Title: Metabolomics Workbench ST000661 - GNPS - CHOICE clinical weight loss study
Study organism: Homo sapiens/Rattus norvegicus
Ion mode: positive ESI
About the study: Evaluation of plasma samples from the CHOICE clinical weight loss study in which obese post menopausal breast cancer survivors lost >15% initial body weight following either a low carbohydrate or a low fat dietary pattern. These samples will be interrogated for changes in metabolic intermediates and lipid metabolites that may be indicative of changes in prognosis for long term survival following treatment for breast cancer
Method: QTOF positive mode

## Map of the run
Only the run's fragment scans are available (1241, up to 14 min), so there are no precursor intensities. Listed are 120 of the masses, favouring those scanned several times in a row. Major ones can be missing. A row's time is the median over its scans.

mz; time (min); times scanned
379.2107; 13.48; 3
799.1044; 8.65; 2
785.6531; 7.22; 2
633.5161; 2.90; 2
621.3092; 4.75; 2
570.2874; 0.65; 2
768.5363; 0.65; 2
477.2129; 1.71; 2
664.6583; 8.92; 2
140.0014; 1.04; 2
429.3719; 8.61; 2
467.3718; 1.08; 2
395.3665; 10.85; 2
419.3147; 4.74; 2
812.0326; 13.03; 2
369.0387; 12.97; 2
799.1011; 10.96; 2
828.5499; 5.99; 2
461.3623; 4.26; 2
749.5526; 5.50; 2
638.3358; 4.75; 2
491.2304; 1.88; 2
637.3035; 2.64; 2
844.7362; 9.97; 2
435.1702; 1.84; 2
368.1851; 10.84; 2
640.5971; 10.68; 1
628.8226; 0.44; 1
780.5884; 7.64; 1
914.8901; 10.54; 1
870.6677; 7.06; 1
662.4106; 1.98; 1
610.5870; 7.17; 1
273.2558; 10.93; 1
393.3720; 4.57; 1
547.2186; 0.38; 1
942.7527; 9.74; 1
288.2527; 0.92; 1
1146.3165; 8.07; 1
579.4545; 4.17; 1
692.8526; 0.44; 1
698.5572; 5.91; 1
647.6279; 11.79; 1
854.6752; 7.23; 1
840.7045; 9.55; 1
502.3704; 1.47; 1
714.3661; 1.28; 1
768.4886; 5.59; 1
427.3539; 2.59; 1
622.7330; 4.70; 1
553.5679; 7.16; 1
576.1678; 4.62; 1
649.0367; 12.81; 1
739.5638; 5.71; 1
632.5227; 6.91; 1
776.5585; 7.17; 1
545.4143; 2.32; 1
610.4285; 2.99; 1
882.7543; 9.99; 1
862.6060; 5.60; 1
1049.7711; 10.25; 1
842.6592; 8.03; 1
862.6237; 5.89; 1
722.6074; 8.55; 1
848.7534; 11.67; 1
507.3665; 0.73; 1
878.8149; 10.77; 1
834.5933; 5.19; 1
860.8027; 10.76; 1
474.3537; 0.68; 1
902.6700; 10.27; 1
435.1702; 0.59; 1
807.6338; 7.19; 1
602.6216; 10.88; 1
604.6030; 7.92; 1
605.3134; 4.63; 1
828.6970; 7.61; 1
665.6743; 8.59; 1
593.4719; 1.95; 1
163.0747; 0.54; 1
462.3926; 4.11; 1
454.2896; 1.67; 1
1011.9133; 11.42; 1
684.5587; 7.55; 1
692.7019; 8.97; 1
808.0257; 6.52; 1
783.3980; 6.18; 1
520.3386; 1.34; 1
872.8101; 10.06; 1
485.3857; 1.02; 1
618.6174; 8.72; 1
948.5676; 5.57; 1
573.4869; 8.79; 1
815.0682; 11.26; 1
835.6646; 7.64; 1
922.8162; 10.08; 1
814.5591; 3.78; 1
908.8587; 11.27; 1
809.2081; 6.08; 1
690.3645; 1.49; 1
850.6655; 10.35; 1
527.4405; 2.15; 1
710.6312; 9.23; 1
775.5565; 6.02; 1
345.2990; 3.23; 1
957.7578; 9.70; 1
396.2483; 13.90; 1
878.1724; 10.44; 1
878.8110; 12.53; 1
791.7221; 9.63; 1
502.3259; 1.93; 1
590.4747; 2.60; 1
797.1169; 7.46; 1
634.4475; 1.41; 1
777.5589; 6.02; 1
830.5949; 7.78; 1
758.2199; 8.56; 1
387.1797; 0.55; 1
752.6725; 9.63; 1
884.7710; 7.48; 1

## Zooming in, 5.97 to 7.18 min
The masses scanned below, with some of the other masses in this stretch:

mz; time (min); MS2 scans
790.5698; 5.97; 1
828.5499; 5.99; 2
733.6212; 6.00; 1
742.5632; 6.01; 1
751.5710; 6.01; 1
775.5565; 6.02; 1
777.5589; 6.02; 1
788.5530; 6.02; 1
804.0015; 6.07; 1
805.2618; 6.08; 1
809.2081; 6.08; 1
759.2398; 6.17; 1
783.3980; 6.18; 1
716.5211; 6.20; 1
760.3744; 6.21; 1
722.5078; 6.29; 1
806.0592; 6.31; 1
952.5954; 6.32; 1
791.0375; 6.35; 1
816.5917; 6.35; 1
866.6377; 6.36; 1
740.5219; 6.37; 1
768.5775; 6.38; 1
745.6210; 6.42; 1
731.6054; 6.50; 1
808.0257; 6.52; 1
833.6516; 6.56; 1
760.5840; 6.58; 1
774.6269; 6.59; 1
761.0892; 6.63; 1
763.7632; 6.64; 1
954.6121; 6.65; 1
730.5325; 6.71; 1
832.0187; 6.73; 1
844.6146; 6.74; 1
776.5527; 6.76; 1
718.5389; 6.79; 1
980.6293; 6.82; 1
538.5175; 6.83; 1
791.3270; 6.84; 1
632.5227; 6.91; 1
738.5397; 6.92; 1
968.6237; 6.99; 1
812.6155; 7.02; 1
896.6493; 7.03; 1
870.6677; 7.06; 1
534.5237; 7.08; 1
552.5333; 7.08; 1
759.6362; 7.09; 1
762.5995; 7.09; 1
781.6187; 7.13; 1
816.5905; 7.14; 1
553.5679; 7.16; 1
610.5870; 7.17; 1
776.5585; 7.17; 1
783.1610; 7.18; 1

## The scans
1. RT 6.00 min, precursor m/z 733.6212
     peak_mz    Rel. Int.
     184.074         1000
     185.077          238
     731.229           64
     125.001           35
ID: sphingomyelin; SM 36:0;O2; C41H85N2O6P; [M+H]+.

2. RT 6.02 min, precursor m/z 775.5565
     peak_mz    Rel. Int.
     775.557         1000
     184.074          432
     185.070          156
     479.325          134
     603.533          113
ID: Fragment formulas: 185.070 C4H14N2O4P+, 184.074 C5H15NO4P+. Ion formula probably C41H80N2O9P+.

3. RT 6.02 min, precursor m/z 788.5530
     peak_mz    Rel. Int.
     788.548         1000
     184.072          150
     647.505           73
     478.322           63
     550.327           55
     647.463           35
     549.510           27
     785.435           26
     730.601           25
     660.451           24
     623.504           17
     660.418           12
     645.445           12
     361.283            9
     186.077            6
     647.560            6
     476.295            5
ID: Lipid: PC O-38:8 (C46H78NO7P, [M+H]+).

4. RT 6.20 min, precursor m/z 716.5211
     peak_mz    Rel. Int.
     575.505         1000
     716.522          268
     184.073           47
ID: Assigned product ions: 575.505 C37H67O4+, 184.073 C5H15NO4P+. The ion is C39H75NO8P+. Likely class: Glycerophospholipids.

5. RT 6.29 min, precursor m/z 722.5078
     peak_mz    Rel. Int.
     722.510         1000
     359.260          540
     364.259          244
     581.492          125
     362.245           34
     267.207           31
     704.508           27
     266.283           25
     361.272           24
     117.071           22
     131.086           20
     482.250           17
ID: Peaks explained: 364.259 C18H39NO4P+, 362.245 C18H37NO4P+, 359.260 C23H35O3+, 267.207 C13H32O3P+. Ion C41H73NO7P+, likely [M+H]+ of C41H72NO7P; structure open. Likely class: Glycerophospholipids.

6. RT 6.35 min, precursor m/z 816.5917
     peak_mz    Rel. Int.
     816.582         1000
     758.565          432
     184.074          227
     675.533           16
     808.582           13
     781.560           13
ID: Level 3: PC O-40:8 | C48H82NO7P | [M+H]+.

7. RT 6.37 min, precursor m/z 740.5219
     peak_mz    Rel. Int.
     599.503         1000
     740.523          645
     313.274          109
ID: Peaks explained: 599.503 C39H67O4+, 313.274 C19H37O3+. The ion is C41H75NO8P+. Likely class: Glycerophospholipids.

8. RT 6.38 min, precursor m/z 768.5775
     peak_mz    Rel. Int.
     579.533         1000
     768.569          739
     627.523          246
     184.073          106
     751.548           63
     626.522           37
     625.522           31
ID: Fragment formulas: 627.523 C37H71O7+, 579.533 C37H71O4+. phosphatidylglycerol (or its isomer BMP); PG 34:0; C40H79O10P; [M+NH4]+.

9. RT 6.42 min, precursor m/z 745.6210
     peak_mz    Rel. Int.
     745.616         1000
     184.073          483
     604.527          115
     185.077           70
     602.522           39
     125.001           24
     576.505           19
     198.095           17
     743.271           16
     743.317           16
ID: Fragments are those of a sphingomyelin. Mass fits SM 37:1;O2, C42H85N2O6P, as [M+H]+.

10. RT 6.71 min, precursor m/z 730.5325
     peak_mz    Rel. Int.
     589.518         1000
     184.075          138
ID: Fragments: 589.518 C38H69O4+, 184.075 C5H15NO4P+. The ion is C40H77NO8P+. Likely class: Glycerophospholipids.

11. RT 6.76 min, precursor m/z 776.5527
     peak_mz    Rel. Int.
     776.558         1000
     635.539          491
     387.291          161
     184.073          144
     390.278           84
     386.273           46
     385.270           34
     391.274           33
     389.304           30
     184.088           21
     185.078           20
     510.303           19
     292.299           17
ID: Losses from the precursor: C2H8NO4P to 635.539. Assigned ions: 389.304 C25H41O3+, 387.291 C25H39O3+, 385.270 C18H42O6P+, 184.073 C5H15NO4P+. The ion is C45H79NO7P+.

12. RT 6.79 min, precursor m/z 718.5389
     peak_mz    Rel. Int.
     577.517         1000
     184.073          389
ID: Assigned ions: 577.517 C37H69O4+, 184.073 C5H15NO4P+. The ion is C39H77NO8P+. Likely class: Glycerophospholipids.

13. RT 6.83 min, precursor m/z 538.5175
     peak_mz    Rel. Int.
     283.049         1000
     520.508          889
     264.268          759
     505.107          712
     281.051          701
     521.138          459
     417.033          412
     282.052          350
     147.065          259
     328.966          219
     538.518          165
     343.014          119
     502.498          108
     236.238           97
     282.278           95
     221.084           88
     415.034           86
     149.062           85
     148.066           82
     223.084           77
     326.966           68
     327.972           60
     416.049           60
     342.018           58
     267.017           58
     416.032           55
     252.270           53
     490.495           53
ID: Fragments: 520.508 C34H66NO2+, 502.498 C34H64NO+, 264.268 C18H34N+, 236.238 C16H30N+. Lipid: Cer 18:1;O2/16:0 (C34H67NO3, [M+H]+).

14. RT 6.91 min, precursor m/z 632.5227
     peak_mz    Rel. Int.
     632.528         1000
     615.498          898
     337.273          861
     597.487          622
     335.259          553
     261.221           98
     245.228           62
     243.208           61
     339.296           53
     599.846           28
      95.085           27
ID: Fragment formulas: 615.498 C39H67O5+, 597.487 C39H65O4+, 337.273 C21H37O3+. [M+NH4]+ of DG 18:2_18:3, C39H66O5 (rule-based lipid annotation). Double-bond positions are not determined.

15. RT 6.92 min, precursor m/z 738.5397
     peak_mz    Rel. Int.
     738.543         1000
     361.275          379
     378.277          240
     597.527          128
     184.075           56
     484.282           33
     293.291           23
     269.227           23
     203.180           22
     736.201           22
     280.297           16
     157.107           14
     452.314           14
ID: Assigned ions: 597.527 C40H69O3+, 361.275 C23H37O3+, 184.075 C12H10NO+. The ion is C42H77NO7P+. Likely class: Glycerophospholipids.

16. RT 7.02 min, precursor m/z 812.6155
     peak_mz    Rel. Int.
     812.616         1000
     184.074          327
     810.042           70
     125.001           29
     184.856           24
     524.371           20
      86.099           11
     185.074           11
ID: Assigned product ions: 524.371 C26H55NO7P+, 184.074 C5H15NO4P+, 125.001 C2H6O4P+. Level 3: PC 38:3 | C46H86NO8P | [M+H]+. Sum composition; the individual chains are not resolved.

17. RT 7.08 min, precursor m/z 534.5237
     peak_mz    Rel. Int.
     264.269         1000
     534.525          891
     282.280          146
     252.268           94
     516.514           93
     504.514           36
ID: Assigned ions: 516.514 C35H66NO+, 282.280 C18H36NO+, 264.269 C18H34N+, 252.268 C17H34N+. The ion is C35H68NO2+. Likely class: Sphingolipids.

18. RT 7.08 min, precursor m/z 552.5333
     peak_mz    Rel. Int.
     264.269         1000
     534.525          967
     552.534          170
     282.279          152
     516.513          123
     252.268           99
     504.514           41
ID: Peaks explained: 534.525 C35H68NO2+, 516.513 C35H66NO+, 282.279 C18H36NO+, 264.269 C18H34N+. Cer 18:1;O2/17:0, C35H69NO3, [M+H]+; ceramide by its class-specific fragments. Double-bond positions are not determined.

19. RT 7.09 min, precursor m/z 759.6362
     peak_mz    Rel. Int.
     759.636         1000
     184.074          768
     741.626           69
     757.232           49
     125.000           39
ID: Peaks explained: 741.626 C43H86N2O5P+, 184.074 C5H15NO4P+, 125.000 C2H6O4P+. Level 3: SM 38:1;O2 | C43H87N2O6P | [M+H]+.

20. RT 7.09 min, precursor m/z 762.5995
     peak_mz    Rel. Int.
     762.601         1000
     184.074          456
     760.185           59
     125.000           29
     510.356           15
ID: Peaks explained: 184.074 C5H15NO4P+, 125.000 C2H6O4P+. Level 3: PC 34:0 | C42H84NO8P | [M+H]+. Only the total of carbons and double bonds is known.

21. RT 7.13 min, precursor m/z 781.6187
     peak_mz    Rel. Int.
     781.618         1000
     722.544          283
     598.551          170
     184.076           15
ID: Comes out with scan 19, and the two masses fit one molecule, C43H87N2O6P, as [M+H]+ there and [M+Na]+ here. The ion is then C43H87N2NaO6P+.

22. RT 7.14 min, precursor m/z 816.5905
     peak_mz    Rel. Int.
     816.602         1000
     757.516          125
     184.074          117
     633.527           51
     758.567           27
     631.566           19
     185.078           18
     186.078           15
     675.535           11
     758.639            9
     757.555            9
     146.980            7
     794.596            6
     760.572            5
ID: Ion formula probably C46H84NNaO7P+. Likely class: Glycerophospholipids.

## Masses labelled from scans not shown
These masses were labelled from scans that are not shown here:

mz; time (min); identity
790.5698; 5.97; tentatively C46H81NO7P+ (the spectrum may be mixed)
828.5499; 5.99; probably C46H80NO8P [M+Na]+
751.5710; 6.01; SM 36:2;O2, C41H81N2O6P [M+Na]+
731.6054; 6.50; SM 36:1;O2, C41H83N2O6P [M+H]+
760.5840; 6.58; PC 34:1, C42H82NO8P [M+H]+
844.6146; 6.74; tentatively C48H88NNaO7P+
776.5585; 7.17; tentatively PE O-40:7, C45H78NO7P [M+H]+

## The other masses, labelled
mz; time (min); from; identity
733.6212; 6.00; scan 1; SM 36:0;O2, C41H85N2O6P [M+H]+
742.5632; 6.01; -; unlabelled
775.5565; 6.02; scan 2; tentatively C41H80N2O9P+
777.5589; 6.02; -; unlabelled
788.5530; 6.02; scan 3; PC O-38:8, C46H78NO7P [M+H]+
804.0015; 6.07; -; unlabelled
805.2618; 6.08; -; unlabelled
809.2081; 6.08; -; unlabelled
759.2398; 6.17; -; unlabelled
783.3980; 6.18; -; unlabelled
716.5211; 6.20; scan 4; C39H75NO8P+
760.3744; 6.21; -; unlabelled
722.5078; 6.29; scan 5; probably C41H72NO7P [M+H]+
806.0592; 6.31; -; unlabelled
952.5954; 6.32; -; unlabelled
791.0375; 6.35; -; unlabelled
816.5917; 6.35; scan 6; PC O-40:8, C48H82NO7P [M+H]+
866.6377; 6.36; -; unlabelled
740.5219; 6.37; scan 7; C41H75NO8P+
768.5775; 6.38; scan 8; PG 34:0 or its isomer BMP, C40H79O10P [M+NH4]+
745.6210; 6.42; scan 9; SM 37:1;O2, C42H85N2O6P [M+H]+
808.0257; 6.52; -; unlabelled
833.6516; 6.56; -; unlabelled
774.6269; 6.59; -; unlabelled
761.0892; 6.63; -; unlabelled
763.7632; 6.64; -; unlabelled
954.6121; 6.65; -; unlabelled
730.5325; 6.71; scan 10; C40H77NO8P+
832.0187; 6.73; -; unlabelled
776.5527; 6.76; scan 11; probably C45H79NO7P+
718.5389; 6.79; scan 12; C39H77NO8P+
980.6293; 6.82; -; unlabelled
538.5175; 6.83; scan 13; Cer 18:1;O2/16:0, C34H67NO3 [M+H]+
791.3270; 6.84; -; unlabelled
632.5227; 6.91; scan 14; DG 18:2_18:3, C39H66O5 [M+NH4]+
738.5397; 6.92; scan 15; C42H77NO7P+
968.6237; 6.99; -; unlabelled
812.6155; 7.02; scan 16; PC 38:3, C46H86NO8P [M+H]+
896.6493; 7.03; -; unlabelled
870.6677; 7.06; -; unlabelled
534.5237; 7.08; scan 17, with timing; probably [M+H-H2O]+ of the molecule that gives 552.5333 (Cer 18:1;O2/17:0)
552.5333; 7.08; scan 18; Cer 18:1;O2/17:0, C35H69NO3 [M+H]+
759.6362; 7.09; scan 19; SM 38:1;O2, C43H87N2O6P [M+H]+
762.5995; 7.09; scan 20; PC 34:0, C42H84NO8P [M+H]+
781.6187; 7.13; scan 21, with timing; probably [M+Na]+ of the molecule that gives 759.6362 (SM 38:1;O2)
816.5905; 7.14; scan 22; tentatively C46H84NNaO7P+
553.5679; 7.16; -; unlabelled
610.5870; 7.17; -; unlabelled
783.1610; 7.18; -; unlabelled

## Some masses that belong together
- At 7.08 min, 2 masses probably come from one molecule, Cer 18:1;O2/17:0 (C35H69NO3): 552.5333 [M+H]+ and 534.5237 [M+H-H2O]+.
- At 7.09 min, 2 masses probably come from one molecule, SM 38:1;O2 (C43H87N2O6P): 759.6362 [M+H]+ and 781.6187 [M+Na]+.